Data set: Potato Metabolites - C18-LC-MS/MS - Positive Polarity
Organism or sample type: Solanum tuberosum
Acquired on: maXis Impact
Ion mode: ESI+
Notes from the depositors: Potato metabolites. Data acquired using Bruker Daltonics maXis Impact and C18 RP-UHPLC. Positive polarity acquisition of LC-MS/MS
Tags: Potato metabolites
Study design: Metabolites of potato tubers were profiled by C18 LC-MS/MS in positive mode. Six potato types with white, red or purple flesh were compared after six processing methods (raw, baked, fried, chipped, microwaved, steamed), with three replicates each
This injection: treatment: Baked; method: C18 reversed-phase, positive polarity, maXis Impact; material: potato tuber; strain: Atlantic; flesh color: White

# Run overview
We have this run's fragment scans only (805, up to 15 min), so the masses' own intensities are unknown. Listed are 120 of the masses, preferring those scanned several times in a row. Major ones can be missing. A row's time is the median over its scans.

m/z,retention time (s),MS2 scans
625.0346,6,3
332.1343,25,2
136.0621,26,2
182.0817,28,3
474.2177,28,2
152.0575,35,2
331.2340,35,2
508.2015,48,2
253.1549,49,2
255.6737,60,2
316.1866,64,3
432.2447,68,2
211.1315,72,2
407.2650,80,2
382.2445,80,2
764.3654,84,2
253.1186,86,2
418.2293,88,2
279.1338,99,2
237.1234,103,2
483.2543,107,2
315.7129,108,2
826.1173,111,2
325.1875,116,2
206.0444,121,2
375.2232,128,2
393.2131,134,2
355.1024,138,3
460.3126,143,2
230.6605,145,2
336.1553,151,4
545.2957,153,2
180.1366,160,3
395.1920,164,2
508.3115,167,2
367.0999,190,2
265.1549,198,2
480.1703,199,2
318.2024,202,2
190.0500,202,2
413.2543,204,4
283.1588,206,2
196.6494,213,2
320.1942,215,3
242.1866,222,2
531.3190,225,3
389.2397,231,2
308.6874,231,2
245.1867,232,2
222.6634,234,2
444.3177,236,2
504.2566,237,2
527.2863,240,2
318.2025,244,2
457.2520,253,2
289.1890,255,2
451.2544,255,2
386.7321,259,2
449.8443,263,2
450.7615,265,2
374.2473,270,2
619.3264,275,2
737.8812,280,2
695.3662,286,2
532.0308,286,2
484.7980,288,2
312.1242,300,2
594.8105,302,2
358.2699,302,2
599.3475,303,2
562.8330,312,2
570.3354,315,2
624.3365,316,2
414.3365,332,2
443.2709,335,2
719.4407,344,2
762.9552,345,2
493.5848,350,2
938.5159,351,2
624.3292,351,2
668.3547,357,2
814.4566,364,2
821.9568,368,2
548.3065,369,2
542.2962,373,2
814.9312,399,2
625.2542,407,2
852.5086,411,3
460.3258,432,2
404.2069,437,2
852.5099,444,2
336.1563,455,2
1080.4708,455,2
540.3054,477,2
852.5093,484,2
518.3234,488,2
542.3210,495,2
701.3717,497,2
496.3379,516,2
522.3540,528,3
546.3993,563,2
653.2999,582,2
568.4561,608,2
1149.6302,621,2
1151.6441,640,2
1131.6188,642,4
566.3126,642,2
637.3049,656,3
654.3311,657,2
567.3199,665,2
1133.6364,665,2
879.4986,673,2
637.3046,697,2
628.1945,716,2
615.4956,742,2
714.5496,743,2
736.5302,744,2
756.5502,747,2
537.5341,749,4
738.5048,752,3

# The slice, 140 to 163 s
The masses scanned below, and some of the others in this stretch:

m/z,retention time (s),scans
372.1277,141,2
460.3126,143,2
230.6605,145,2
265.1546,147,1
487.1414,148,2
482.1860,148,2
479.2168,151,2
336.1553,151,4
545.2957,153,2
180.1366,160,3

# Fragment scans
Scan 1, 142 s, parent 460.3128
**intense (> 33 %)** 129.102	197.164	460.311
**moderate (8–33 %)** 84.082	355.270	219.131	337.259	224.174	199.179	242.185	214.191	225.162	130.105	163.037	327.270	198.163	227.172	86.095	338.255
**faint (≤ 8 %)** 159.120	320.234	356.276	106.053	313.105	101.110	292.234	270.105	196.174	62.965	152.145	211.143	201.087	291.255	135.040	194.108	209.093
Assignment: C21H42N5O6+; most likely C21H41N5O6 as [M+H]+. No structure assigned.
Assigned peaks: 84.082 C5H10N+; 135.040 C3H7N2O4+; 197.164 C11H21N2O+; 201.087 C8H13N2O4+; 209.093 C10H13N2O3+; 214.191 C11H24N3O+; 224.174 C7H22N5O3+; 225.162 C17H21+; 242.185 C12H24N3O2+; 292.234 C12H30N5O3+; 320.234 C18H30N3O2+; 355.270 C18H35N4O3+; 460.311 C21H42N5O6+ (precursor)

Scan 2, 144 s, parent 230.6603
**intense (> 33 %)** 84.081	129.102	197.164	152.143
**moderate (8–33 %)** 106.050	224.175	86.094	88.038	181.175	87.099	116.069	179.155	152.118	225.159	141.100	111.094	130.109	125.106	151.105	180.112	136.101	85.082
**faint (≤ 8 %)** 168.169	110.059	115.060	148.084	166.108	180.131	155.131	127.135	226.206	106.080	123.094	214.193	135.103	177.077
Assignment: Formula: undetermined. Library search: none.

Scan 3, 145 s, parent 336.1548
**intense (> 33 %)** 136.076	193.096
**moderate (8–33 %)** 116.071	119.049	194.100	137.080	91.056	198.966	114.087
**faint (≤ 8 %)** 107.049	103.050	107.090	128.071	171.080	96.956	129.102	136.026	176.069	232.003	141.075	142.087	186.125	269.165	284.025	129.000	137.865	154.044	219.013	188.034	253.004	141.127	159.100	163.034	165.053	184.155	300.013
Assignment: Tentative composition C16H22N3O5+.
Assigned peaks: 103.050 C3H7N2O2+; 107.049 C7H7O+; 116.071 C5H10NO2+; 119.049 C8H7O+; 128.071 C6H10NO2+; 136.076 C8H10NO+; 142.087 C7H12NO2+; 171.080 C12H11O+; 176.069 C10H10NO2+; 186.125 C8H16N3O2+; 193.096 C10H13N2O2+
Structure candidates for C16H21N3O5 [M+H]+, most likely first: 19% Gly-Tyr-Pro, NCC(=O)NC(Cc1ccc(O)cc1)C(=O)N1CCCC1C(=O)O; 4% Tyr-Gly-Pro, NC(Cc1ccc(O)cc1)C(=O)NCC(=O)N1CCCC1C(=O)O; 3% NCC(=O)NC(Cc1cccc(O)c1)C(=O)N1CCCC1C(=O)O (in silico); 74% other

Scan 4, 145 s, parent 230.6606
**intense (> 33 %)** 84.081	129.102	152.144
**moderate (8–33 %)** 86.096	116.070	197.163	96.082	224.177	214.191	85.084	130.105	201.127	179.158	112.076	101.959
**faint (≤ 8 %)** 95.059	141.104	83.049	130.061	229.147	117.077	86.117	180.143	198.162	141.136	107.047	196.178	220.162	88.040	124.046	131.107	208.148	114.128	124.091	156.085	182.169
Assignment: Formula: undetermined. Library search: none.

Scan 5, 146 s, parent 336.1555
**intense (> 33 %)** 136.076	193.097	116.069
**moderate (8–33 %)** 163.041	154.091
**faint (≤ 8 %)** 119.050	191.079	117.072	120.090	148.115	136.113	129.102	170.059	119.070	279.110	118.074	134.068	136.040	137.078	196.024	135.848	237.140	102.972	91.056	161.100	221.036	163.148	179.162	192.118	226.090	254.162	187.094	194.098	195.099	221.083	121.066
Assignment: C16H22N3O5+; most likely C16H21N3O5 as [M+H]+. No structure assigned.
Assigned peaks: 116.069 C5H10NO2+; 119.050 C8H7O+; 119.070 C5H11O3+; 136.040 C7H6NO2+; 136.076 C8H10NO+; 136.113 C9H14N+; 163.148 C12H19+; 170.059 C11H8NO+; 193.097 C10H13N2O2+; 196.024 C8H6NO5+
Structure candidates for C16H21N3O5 [M+H]+, most likely first: 22% Gly-Tyr-Pro, NCC(=O)NC(Cc1ccc(O)cc1)C(=O)N1CCCC1C(=O)O; 10% Tyr-Gly-Pro, NC(Cc1ccc(O)cc1)C(=O)NCC(=O)N1CCCC1C(=O)O; 3% NCC(=O)NC(Cc1cccc(O)c1)C(=O)N1CCCC1C(=O)O (in silico); 65% other

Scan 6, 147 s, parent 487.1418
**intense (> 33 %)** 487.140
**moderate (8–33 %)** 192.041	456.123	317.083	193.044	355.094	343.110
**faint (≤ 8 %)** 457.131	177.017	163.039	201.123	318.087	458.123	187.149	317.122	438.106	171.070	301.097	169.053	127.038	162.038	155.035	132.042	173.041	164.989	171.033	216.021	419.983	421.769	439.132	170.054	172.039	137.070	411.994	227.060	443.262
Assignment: Neutral losses: CH2O to 457.131, C12H20O10 to 163.039. Formula: undetermined. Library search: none.

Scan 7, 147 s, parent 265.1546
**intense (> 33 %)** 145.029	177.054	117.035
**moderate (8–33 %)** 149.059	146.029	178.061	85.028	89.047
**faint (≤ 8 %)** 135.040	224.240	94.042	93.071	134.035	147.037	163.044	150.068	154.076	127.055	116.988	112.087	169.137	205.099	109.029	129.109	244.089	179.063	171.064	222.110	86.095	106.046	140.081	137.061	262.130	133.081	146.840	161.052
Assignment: [M+H]+ of C14H20N2O3: Feruloylputrescine, COc1cc(C=CC(=O)NCCCCN)ccc1O, or an isomer much like it. Likely class: Cinnamic acids and derivatives.
Assigned peaks: 85.028 C4H5O2+; 93.071 C7H9+; 109.029 C6H5O2+; 127.055 C10H7+; 145.029 C9H5O2+; 149.059 C9H9O2+; 177.054 C10H9O3+ (C4H12N2 lost); 205.099 C11H13N2O2+ (C3H8O lost)
Structure candidates for C14H20N2O3 [M+H]+, most likely first: 46% Feruloylputrescine, COc1cc(C=CC(=O)NCCCCN)ccc1O; 54% other

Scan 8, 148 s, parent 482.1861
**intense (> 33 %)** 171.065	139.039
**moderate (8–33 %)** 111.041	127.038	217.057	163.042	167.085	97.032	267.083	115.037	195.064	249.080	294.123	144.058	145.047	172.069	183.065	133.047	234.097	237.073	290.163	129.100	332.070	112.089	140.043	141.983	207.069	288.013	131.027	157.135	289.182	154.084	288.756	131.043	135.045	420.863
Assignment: C19H32NO13+; most likely C19H28O13 as [M+NH4]+. No structure assigned. This ion alone may not settle the call.
Assigned peaks: 127.038 C6H7O3+; 135.045 C8H7O2+; 139.039 C7H7O3+; 167.085 C13H11+; 171.065 C8H11O4+; 183.065 C9H11O4+; 195.064 C10H11O4+; 217.057 C5H13O9+; 234.097 C9H16NO6+; 289.182 C18H25O3+

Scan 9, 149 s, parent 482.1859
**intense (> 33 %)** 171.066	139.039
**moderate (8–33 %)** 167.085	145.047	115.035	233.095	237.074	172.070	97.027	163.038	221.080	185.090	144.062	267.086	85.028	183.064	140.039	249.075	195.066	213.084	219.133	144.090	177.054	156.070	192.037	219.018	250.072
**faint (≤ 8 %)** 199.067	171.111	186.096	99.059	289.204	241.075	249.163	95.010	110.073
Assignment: C19H32NO13+; most likely C19H28O13 as [M+NH4]+. No structure assigned. This ion alone may not settle the call.
Assigned peaks: 85.028 C4H5O2+; 139.039 C7H7O3+; 163.038 C9H7O3+; 167.085 C13H11+; 171.066 C8H11O4+; 177.054 C10H9O3+; 183.064 C9H11O4+; 195.066 C10H11O4+; 221.080 C12H13O4+; 233.095 C17H13O+; 237.074 C12H13O5+; 249.075 C13H13O5+; 250.072 C12H12NO5+

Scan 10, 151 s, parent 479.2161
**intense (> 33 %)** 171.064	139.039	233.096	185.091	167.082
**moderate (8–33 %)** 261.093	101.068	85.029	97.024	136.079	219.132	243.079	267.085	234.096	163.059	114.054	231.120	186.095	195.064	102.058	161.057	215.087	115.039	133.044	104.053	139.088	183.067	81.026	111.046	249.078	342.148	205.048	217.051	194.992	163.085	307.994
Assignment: Low-mass fragments fit 139.088 C7H11N2O+, 85.029 C4H5O2+. Formula: undetermined. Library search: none.

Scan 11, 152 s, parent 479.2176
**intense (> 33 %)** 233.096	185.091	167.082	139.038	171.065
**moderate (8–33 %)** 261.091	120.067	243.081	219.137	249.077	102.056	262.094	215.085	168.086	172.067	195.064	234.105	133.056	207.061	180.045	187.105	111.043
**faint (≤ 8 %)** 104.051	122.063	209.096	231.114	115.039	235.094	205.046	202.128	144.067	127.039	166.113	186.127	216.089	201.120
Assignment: Low-mass fragments fit 115.039 C5H7O3+, 102.056 C4H8NO2+. Formula: undetermined. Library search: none.

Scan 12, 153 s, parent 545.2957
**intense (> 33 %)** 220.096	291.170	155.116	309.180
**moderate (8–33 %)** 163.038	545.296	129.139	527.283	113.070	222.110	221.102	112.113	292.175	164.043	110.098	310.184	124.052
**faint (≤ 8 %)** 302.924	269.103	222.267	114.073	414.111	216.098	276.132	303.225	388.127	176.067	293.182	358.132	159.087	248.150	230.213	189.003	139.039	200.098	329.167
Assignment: Neutral losses: H2O to 527.283. Low-mass fragments fit 129.139 C7H17N2+, 112.113 C7H14N+. Formula: undetermined. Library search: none.

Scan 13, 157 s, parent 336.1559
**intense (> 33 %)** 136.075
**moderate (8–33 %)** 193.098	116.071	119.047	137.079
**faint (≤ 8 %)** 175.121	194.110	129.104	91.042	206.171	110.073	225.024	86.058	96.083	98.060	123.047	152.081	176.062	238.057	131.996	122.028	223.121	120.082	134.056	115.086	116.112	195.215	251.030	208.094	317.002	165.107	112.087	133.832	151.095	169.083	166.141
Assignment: C16H22N3O5+; most likely C16H21N3O5 as [M+H]+. No structure assigned.
Assigned peaks: 98.060 C5H8NO+; 115.086 C5H11N2O+; 116.071 C5H10NO2+; 134.056 C3H8N3O3+; 136.075 C8H10NO+; 152.081 C7H10N3O+; 193.098 C10H13N2O2+
Structure candidates for C16H21N3O5 [M+H]+, most likely first: 19% Gly-Tyr-Pro, NCC(=O)NC(Cc1ccc(O)cc1)C(=O)N1CCCC1C(=O)O; 6% Tyr-Gly-Pro, NC(Cc1ccc(O)cc1)C(=O)NCC(=O)N1CCCC1C(=O)O; 75% other

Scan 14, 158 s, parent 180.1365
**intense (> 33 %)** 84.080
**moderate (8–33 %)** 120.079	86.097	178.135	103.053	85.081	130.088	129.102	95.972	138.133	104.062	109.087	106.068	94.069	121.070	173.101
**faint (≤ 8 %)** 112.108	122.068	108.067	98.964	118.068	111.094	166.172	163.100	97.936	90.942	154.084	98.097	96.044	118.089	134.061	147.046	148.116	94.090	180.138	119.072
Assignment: Low-mass fragments fit 98.097 C6H12N+, 86.097 C5H12N+, 84.080 C5H10N+. Possible markers: 86.097 (leucine or isoleucine immonium), 84.080 (lysine or pipecolate immonium). Formula: undetermined. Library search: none.

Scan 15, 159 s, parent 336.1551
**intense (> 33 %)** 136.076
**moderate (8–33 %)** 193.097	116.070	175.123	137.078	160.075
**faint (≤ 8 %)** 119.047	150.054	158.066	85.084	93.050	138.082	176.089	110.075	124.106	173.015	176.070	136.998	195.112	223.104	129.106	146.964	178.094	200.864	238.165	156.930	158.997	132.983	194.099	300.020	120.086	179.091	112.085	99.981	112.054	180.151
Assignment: Tentative composition C16H22N3O5+. This scan alone may not settle the call.
Assigned peaks: 116.070 C5H10NO2+; 136.076 C8H10NO+; 150.054 C8H8NO2+; 160.075 C10H10NO+; 175.123 C11H15N2+; 176.070 C10H10NO2+; 193.097 C10H13N2O2+; 195.112 C10H15N2O2+
Structure candidates for C16H21N3O5 [M+H]+, most likely first: 12% Gly-Tyr-Pro, NCC(=O)NC(Cc1ccc(O)cc1)C(=O)N1CCCC1C(=O)O; 4% Tyr-Gly-Pro, NC(Cc1ccc(O)cc1)C(=O)NCC(=O)N1CCCC1C(=O)O; 84% other

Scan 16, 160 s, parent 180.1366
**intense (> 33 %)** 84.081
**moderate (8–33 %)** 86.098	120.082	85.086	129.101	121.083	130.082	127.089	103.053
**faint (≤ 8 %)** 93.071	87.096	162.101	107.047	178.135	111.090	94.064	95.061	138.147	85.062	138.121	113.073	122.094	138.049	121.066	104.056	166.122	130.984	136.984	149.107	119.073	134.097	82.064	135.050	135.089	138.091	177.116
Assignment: Low-mass fragments fit 84.081 C5H10N+. Possible markers: 84.081 (lysine or pipecolate immonium). Formula: undetermined. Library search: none.

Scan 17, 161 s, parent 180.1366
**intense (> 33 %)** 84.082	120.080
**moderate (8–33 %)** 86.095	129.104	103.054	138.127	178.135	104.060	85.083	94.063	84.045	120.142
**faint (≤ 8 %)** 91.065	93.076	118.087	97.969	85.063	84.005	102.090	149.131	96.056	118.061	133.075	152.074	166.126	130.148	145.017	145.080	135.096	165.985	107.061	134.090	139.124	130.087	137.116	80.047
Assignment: Neutral losses: C2H2O to 138.127. Low-mass fragments fit 139.124 C8H15N2+, 118.087 C5H12NO2+, 86.095 C5H12N+, 84.082 C5H10N+. Possible markers: 86.095 (leucine or isoleucine immonium), 84.082 (lysine or pipecolate immonium). Formula: undetermined. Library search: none.

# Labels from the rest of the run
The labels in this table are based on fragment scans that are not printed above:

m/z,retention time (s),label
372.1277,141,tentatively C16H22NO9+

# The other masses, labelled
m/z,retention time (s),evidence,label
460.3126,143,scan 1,probably C21H41N5O6 [M+H]+
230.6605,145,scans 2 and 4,no label
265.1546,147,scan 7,"Feruloylputrescine or an isomer, C14H20N2O3 [M+H]+"
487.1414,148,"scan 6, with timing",probably [M+Na]+ of the molecule that gives 482.1860 (C19H28O13)
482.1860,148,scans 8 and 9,probably C19H28O13 [M+NH4]+
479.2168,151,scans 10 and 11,no label
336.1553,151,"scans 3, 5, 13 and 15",probably C16H21N3O5 [M+H]+
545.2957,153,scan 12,no label
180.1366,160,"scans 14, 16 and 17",no label

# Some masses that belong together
- At 148 s, 2 masses probably come from one molecule, C19H28O13: 482.1860 [M+NH4]+ and 487.1414 [M+Na]+.